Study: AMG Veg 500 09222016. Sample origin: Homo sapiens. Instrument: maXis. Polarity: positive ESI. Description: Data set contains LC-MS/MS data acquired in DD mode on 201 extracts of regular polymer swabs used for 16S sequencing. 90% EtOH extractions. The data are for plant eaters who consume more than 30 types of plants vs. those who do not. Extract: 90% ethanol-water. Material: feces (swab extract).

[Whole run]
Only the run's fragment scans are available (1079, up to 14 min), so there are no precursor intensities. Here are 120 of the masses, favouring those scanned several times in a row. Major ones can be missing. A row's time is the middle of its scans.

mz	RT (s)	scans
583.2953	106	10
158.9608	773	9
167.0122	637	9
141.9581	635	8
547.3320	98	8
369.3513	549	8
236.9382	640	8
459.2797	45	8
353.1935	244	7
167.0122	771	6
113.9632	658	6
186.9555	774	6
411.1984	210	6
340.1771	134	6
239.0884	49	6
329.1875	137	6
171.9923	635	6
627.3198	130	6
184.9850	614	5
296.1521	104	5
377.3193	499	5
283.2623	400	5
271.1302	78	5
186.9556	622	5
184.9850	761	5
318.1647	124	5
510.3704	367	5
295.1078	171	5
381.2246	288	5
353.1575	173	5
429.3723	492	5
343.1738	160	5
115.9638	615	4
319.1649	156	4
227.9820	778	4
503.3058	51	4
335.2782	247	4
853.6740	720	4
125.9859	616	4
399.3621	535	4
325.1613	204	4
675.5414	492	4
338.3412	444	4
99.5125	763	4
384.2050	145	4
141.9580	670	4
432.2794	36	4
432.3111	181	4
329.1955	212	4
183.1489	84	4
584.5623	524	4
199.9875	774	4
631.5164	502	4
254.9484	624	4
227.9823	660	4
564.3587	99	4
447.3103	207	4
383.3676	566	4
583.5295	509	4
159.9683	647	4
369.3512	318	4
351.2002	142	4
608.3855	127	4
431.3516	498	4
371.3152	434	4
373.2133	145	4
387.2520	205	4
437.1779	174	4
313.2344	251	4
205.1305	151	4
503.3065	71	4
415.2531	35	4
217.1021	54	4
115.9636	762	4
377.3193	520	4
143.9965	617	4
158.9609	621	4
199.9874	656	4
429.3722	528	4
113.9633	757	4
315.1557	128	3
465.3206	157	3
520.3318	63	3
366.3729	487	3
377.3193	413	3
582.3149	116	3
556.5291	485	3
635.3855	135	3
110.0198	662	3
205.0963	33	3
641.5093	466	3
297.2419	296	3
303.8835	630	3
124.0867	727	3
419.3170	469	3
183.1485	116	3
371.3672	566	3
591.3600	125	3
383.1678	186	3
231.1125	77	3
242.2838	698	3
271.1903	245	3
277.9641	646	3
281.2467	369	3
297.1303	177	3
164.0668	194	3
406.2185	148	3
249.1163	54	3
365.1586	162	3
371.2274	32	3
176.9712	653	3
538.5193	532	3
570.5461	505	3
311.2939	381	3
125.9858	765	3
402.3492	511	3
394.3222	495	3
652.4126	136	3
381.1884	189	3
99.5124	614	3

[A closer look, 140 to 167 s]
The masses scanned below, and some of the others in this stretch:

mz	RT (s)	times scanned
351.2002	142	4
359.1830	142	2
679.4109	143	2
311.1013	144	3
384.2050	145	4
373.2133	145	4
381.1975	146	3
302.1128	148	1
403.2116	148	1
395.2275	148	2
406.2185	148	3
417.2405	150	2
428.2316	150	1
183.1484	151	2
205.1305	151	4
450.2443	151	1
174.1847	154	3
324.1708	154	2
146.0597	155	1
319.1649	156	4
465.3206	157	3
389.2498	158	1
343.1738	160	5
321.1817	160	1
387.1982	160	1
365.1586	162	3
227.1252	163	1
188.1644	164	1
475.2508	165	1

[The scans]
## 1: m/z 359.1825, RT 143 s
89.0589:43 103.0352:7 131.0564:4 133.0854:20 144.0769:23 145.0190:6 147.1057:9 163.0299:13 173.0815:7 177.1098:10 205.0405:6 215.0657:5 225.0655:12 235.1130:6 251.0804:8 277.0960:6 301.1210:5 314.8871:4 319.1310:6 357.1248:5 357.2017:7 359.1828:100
Small ions: 173.0815 C9H9N4+, 133.0854 C6H13O3+, 89.0589 C4H9O2+.

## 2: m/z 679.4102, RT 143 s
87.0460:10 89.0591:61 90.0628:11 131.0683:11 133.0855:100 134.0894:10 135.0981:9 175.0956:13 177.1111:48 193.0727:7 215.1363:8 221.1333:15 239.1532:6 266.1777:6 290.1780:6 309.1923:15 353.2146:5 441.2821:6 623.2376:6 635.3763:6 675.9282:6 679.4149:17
[M+H]+ of C30H62O16; a weak lead is HO-PEG15-OH, OCCOCCOCCOCCOCCOCCOCCOCCOCCOCCOCCOCCOCCOCCOCCO or something close to it. This spectrum alone may not be enough to confirm it. Estimated probability 0.51.
Ranked candidates for C30H62O16 [M+H]+:
  HO-PEG15-OH, OCCOCCOCCOCCOCCOCCOCCOCCOCCOCCOCCOCCOCCOCCOCCO, p=0.33
  something else, p=0.67

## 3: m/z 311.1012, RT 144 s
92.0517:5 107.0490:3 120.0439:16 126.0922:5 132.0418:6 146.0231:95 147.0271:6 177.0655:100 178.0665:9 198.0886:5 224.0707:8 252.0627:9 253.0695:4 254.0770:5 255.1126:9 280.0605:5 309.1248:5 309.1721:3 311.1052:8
[M+H]+ of C17H14N2O4. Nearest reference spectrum Cyclopenol, CN1C(=O)c2ccccc2NC(=O)C12OC2c1cccc(O)c1; the fit is partial, so an isomer is as likely.

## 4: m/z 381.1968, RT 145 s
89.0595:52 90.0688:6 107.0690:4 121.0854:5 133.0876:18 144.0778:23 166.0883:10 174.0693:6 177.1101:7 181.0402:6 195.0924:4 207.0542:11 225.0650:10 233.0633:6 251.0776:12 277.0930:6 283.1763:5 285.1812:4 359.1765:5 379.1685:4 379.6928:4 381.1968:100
Small ions: 121.0854 C5H13O3+, 89.0595 C4H9O2+.

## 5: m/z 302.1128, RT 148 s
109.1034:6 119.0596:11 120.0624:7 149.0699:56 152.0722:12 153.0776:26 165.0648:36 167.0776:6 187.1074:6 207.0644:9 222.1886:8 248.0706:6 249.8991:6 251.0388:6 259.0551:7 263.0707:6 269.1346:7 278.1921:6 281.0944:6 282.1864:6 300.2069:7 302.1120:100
Best ion formula, uncertain: C15H16N3O4+. Estimated probability 0.67.
Ranked candidates for C15H15N3O4 [M+H]+:
  Cc1ncc(CO)c(C=NNC(=O)c2ccc(O)cc2)c1O, p=0.15
  something else, p=0.85

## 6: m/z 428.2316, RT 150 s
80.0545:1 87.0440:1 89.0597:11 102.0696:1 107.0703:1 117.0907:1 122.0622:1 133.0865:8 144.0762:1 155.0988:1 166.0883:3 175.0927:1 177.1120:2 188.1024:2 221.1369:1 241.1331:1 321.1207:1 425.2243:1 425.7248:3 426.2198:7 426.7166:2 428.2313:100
Small ions: 144.0762 C5H10N3O2+, 117.0907 C6H13O2+, 107.0703 C4H11O3+, 89.0597 C4H9O2+, 87.0440 C4H7O2+.

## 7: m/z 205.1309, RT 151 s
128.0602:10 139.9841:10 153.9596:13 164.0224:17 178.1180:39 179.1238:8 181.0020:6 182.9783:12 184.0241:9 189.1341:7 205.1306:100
Ion formula C10H18N2NaO+; adduct and structure open. Another ion of the same compound would help confirm this.

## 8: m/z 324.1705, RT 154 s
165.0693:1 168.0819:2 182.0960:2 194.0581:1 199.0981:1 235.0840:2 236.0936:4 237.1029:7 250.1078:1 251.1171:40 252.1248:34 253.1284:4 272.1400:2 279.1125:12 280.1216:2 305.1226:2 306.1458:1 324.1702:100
Losses from the precursor: C2H7N to 279.1125. [M+H]+ of C19H21N3O2; a weak lead is COc1ccc(-c2nc3ccc(C)cn3c2CC(=O)N(C)C)cc1 or something close to it. Estimated probability 0.52.
Ranked candidates for C19H21N3O2 [M+H]+:
  COc1ccc(-c2nc3ccc(C)cn3c2CC(=O)N(C)C)cc1, p=0.13
  Cc1ccc(-c2[nH]c3cc(=O)c(C)cn3c2CC(=O)N(C)C)cc1, p=0.06
  Cc1ccc(-c2nc3c(O)cc(C)cn3c2CC(=O)N(C)C)cc1, p=0.05
  something else, p=0.76

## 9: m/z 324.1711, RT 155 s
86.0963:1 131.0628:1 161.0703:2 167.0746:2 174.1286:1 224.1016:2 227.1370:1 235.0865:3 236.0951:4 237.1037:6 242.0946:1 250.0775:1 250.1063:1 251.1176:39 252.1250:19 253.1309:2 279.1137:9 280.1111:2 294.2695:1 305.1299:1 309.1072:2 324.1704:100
Losses from the precursor: C2H7N to 279.1137. Candidate ion formulas, none certain: C19H22N3O2+, score 0.08.

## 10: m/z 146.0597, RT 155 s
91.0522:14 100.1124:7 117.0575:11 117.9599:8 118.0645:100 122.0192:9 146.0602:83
Ion formula C9H8NO+; adduct and structure open. Estimated probability 1.00.

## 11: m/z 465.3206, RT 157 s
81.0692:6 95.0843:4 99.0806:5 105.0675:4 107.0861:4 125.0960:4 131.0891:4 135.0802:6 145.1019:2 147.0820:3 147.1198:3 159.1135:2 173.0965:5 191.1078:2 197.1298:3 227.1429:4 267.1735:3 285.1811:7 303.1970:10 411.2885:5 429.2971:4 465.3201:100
Losses from the precursor: 3 H2O to 411.2885. Ion formula C27H45O6+; adduct and structure open. A better scan would help confirm this. Estimated probability 0.94.
Ranked candidates for C27H44O6 [M+H]+:
  CC(C)(O)CCCC(C)(O)C1CCC2(O)C3=CC(=O)C4CC(O)C(O)CC4(C)C3CCC12C, p=0.12
  CC(CO)CCCC(C)(O)C1CCC2(O)C3=CC(=O)C4CC(O)C(O)CC4(C)C3CCC12C, p=0.08
  CC(C)(O)CCC(O)C(CO)C1CCC2(O)C3=CC(=O)C4CC(O)CCC4(C)C3CCC12C, p=0.08
  CC(C)(O)CCC(O)C(C)(O)C1CCC2C3=CC(=O)C4CC(O)C(O)CC4(C)C3CCC21C, p=0.08
  something else, p=0.64

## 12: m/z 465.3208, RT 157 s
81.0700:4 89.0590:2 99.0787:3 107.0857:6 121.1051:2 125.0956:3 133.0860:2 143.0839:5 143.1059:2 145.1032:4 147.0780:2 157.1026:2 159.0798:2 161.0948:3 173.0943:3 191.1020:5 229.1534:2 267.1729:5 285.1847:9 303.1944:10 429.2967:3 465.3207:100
Ion formula C27H45O6+; adduct and structure open. A better scan would help confirm this.

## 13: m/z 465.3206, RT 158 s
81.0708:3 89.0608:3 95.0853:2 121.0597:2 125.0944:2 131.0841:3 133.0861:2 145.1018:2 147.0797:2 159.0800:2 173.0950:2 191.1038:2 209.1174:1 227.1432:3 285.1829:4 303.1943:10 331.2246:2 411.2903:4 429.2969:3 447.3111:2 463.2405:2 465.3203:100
Ion formula C27H45O6+; adduct and structure open.

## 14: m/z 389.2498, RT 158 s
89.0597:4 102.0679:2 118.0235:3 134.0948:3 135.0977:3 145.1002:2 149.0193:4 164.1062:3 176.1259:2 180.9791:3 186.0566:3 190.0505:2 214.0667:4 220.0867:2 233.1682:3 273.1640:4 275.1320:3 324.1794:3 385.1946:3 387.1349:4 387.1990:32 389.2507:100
Small ions: 164.1062 C10H14NO+, 145.1002 C11H13+, 89.0597 C4H9O2+.

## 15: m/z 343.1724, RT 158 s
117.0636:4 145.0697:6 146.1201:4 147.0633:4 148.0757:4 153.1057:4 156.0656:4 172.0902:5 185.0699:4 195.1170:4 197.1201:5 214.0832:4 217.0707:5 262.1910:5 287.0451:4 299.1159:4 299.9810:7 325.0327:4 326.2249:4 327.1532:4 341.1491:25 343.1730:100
Best ion formula, uncertain: C15H28NaO7+. Another ion of the same compound would help confirm this.

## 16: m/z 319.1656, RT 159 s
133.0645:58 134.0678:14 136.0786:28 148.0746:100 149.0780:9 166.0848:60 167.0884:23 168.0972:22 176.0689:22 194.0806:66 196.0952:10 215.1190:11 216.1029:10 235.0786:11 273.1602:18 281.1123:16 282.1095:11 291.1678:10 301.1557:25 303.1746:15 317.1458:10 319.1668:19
Losses from the precursor: H2O to 301.1557, CH2O2 to 273.1602. C17H23N2O4+; most likely C17H22N2O4 as [M+H]+. No structure assigned. A better scan would help confirm this. Estimated probability 0.71.
Ranked candidates for C17H22N2O4 [M+H]+:
  CCc1c(Cc2[nH]c(C(=O)O)c(C)c2CC)[nH]c(C(=O)O)c1C, p=0.17
  something else, p=0.83

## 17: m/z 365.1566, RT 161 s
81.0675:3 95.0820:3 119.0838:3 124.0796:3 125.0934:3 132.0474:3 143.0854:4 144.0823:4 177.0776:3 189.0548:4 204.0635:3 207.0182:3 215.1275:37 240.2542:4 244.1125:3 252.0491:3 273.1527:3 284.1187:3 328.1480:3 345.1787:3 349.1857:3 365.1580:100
C18H22N4NaO3+; most likely C18H22N4O3 as [M+Na]+. No structure assigned. Another ion of the same compound would help confirm this. Estimated probability 0.75.

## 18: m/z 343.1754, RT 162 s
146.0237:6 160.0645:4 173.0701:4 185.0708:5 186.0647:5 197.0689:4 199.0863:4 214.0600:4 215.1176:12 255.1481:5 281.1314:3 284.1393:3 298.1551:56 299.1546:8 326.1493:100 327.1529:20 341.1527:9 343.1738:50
Losses from the precursor: NH3 to 326.1493. [M+H]+ of C18H22N4O3; a weak lead is Polonimide C, CC(C)CC1NC(=O)C(CCC(N)=O)n2c1nc1ccccc1c2=O or something close to it. Estimated probability 0.50.
Ranked candidates for C18H22N4O3 [M+H]+:
  Polonimide C, CC(C)CC1NC(=O)C(CCC(N)=O)n2c1nc1ccccc1c2=O, p=0.41
  CCC(C)C1NC(=O)C(CCC(N)=O)n2c1nc1ccccc1c2=O, p=0.21
  something else, p=0.38

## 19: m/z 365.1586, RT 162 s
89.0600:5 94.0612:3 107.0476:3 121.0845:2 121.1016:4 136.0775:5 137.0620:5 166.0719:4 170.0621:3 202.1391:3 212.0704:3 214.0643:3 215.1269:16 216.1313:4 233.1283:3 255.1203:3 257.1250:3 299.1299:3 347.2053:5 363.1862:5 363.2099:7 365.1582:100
Best ion formula, uncertain: C18H22N4NaO3+. Another ion of the same compound would help confirm this.

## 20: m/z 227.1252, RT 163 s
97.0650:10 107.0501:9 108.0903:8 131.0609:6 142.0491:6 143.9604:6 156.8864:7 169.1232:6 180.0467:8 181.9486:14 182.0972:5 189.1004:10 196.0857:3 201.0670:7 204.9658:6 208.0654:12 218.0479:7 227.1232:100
Unknown.

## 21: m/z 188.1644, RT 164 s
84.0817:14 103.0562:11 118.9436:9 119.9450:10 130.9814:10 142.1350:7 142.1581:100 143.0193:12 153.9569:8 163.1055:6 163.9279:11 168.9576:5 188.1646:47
C10H22NO2+; most likely C10H21NO2 as [M+H]+. No structure assigned. Estimated probability 0.92.

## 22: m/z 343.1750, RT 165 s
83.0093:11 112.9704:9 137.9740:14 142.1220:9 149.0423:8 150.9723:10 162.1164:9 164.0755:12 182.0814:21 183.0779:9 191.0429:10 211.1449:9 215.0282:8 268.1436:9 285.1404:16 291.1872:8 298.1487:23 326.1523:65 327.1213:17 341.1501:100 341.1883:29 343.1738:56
Best ion formula, uncertain: C18H23N4O3+. A better scan would help confirm this. Much of the strong signal is not assigned to this ion.

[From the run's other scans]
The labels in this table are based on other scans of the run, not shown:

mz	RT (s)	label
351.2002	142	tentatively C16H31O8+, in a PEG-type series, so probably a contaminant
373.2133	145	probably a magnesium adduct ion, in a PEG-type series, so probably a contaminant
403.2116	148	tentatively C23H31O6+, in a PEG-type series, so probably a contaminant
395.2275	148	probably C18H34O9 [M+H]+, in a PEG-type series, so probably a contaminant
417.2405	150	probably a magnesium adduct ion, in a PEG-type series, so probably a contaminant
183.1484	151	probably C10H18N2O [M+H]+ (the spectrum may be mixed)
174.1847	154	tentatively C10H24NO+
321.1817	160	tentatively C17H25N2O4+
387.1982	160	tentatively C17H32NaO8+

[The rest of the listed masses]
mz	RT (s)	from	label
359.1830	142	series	probably an ethoxylated polymer, one of a series 44.026 Da apart in neutral mass
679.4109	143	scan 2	tentatively HO-PEG15-OH or an isomer, C30H62O16 [M+H]+, usually a lab contaminant
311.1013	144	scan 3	tentatively Cyclopenol or an isomer, C17H14N2O4 [M+H]+
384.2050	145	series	probably an ethoxylated polymer, one of a series 44.026 Da apart in neutral mass
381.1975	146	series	probably an ethoxylated polymer, one of a series 44.026 Da apart in neutral mass
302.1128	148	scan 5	tentatively C15H16N3O4+
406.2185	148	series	probably an ethoxylated polymer, one of a series 44.026 Da apart in neutral mass
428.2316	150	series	probably an ethoxylated polymer, one of a series 44.026 Da apart in neutral mass
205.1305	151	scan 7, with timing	probably [M+Na]+ of the molecule that gives 183.1484 (C10H18N2O)
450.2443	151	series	probably an ethoxylated polymer, one of a series 44.026 Da apart in neutral mass
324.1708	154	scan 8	tentatively COc1ccc(-c2nc3ccc(C)cn3c2CC(=O)N(C)C)cc1 or an isomer, C19H21N3O2 [M+H]+
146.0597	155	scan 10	C9H8NO+
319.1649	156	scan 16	probably C17H22N2O4 [M+H]+
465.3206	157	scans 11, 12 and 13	probably C27H45O6+
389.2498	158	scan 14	unlabelled
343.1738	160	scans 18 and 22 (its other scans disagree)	tentatively Polonimide C or an isomer, C18H22N4O3 [M+H]+
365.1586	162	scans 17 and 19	probably C18H22N4O3 [M+Na]+
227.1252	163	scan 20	unlabelled
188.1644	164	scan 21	probably C10H21NO2 [M+H]+
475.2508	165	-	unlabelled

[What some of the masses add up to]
- At 151 s, 2 masses probably come from one molecule, C10H18N2O: 183.1484 [M+H]+ and 205.1305 [M+Na]+.